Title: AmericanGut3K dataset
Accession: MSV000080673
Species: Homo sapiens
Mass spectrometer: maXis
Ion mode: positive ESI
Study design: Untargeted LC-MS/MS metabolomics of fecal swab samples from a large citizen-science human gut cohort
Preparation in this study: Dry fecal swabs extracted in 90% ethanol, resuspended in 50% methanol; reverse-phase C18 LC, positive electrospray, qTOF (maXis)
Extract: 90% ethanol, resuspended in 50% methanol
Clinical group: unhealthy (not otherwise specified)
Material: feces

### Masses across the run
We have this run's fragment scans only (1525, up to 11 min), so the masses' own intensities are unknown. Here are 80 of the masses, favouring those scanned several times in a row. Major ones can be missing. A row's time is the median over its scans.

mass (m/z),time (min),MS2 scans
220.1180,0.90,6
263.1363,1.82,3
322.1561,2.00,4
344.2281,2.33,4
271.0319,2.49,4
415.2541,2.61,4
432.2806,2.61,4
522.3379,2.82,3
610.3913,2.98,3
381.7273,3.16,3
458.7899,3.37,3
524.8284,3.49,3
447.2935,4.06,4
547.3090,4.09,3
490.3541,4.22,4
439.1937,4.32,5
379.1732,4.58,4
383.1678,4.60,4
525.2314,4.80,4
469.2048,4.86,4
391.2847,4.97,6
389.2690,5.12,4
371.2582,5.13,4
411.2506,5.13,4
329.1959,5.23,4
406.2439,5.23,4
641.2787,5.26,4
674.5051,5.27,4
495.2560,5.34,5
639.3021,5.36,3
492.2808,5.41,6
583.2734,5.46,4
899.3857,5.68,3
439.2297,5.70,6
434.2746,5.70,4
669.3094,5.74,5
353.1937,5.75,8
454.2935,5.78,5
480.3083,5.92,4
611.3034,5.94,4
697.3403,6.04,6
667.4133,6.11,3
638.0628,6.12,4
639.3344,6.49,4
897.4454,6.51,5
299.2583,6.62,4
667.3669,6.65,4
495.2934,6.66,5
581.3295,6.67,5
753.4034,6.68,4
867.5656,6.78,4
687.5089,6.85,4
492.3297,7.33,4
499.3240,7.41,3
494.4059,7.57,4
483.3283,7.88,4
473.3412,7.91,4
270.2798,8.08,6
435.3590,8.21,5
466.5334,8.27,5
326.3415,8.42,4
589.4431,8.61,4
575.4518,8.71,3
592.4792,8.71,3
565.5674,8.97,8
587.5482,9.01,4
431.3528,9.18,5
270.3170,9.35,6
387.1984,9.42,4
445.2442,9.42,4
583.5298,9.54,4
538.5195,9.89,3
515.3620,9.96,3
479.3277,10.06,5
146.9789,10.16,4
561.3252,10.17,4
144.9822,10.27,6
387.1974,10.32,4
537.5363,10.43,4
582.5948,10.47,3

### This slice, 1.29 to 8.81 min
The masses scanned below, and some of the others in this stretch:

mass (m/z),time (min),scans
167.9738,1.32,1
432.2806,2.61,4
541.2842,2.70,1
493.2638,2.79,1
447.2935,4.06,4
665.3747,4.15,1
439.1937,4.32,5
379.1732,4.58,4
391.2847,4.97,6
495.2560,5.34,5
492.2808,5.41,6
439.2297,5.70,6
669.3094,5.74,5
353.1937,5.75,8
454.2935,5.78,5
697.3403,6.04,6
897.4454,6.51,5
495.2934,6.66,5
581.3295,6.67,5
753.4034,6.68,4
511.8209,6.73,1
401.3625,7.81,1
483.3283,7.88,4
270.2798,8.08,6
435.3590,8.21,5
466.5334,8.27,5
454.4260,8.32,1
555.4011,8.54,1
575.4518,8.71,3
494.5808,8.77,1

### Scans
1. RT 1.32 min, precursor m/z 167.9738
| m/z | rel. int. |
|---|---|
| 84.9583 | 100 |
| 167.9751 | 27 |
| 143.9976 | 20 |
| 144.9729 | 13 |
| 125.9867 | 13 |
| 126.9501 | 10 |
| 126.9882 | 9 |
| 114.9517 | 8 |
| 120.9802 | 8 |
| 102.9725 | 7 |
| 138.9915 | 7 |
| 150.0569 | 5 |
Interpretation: Reads as inorganic or metal-containing ion. Confidence 0.80.

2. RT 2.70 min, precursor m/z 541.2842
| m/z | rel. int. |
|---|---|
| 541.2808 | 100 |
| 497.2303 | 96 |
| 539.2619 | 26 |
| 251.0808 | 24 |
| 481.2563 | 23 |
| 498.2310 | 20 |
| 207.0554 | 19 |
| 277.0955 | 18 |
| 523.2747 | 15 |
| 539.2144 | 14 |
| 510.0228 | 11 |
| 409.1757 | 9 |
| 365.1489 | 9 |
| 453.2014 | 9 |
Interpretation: Formula only (level 4): C27H34F2N8O2, [M+H]+.
Peak formulas, by exact mass:
- 541.2808 = C27H35F2N8O2+ precursor
- 523.2747 = C27H33F2N8O+ (loss of H2O)
- 497.2303 = C25H29F2N7O2+•
- 481.2563 = C25H32FN7O2+•
- 409.1757 = C21H22FN6O2+

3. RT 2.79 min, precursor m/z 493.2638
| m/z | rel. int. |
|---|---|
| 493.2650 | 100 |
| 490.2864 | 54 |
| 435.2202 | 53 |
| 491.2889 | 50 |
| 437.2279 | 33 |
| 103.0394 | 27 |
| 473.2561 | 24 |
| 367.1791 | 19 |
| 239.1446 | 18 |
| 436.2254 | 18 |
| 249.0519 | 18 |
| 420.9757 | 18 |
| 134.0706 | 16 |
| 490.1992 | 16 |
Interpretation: Neutral losses: HF to 473.2561. By mass alone: 134.0706 C7H8N3+, 103.0394 C4H7O3+.

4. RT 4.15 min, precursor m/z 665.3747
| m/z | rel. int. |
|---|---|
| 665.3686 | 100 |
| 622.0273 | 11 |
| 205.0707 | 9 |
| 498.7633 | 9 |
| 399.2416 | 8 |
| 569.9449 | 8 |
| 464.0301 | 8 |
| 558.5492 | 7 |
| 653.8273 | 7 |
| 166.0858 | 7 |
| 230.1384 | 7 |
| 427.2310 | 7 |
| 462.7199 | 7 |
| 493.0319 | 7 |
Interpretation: Tentative composition C32H57O14+. A better scan would help confirm this.

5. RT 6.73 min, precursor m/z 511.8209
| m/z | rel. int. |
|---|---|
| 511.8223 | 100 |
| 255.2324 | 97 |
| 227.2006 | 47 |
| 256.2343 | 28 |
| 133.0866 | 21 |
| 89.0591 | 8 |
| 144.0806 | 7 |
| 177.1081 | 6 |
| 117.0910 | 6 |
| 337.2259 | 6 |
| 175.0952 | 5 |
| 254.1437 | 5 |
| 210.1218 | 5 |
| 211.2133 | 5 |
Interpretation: By mass alone: 144.0806 C10H10N+, 89.0591 C4H9O2+.

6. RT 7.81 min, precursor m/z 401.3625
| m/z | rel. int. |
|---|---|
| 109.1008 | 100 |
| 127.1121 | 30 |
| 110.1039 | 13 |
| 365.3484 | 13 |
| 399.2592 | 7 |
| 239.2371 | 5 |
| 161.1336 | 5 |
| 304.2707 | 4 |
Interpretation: Ion formula C24H49O4+; adduct and structure open. Another ion of the same compound would help confirm this. Confidence 0.95.
Peak formulas, by exact mass:
- 239.2371 = C16H31O+
- 127.1121 = C8H15O+
- 109.1008 = C8H13+

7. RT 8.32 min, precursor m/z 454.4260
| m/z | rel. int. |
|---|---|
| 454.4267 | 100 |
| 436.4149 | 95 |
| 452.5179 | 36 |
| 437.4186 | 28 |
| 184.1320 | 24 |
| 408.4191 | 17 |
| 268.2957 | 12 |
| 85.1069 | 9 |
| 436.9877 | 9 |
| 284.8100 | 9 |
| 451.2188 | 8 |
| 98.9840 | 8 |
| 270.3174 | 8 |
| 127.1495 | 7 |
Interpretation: Ion formula C28H56NO3+; adduct and structure open. Confidence 0.93.
Peak formulas, by exact mass:
- 454.4267 = C28H56NO3+ precursor
- 436.4149 = C28H54NO2+ (loss of H2O)
- 408.4191 = C27H54NO+ (loss of CH2O2)
- 184.1320 = C10H18NO2+

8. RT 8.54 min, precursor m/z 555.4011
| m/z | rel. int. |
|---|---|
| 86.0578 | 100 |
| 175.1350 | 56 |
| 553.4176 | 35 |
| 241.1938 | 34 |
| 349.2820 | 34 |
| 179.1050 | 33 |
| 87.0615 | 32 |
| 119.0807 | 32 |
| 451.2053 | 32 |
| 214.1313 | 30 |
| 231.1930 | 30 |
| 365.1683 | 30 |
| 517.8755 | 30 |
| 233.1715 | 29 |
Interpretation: By mass alone: 119.0807 C4H11N2O2+.

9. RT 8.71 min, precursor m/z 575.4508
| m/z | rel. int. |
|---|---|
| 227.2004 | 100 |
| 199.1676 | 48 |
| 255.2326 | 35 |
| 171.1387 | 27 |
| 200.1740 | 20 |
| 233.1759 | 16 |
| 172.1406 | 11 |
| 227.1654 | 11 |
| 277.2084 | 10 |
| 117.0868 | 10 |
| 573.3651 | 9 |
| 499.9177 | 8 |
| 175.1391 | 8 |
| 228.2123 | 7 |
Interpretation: Ion formula C32H63O8+; adduct and structure open. Confidence 0.95.
Peak formulas, by exact mass:
- 255.2326 = C16H31O2+
- 227.2004 = C14H27O2+
- 199.1676 = C12H23O2+
- 171.1387 = C10H19O2+
Chance of each structure for C32H62O8 [M+H]+:
- 10% CCCCCCCCCCCC(=O)OCCOCCOCCOCCOCCOC(=O)CCCCCCCCC
- 90% none of these

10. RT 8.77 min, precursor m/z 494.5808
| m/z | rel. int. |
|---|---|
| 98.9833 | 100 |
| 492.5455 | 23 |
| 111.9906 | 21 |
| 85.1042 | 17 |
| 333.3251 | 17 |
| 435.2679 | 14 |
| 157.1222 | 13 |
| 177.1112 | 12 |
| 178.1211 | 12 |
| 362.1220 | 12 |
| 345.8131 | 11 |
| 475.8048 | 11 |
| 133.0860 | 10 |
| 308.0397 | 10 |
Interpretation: By mass alone: 157.1222 C9H17O2+.

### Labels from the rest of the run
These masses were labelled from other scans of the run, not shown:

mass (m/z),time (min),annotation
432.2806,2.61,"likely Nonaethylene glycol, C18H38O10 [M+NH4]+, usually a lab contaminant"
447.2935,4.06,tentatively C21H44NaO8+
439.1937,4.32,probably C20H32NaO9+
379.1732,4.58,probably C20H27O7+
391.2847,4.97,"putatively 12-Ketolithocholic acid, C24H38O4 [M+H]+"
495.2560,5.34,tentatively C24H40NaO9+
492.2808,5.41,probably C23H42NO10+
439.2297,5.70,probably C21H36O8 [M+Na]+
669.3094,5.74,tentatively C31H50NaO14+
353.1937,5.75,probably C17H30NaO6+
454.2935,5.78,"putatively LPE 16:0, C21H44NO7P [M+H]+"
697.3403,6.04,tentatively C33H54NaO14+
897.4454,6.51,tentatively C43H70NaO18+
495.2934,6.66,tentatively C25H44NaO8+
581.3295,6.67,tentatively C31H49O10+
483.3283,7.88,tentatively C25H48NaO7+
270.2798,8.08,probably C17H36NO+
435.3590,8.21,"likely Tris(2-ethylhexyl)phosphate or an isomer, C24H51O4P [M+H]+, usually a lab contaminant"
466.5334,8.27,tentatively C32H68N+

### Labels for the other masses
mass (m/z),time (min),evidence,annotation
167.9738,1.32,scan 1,probably an inorganic or metal-containing ion
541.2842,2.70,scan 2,probably C27H34F2N8O2 [M+H]+
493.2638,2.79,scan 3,no label
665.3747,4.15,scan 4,tentatively C32H57O14+
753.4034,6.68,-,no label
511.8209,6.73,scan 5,no label
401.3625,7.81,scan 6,probably C24H49O4+
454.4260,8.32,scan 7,C28H56NO3+
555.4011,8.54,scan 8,no label
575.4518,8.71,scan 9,C32H63O8+
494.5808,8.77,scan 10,no label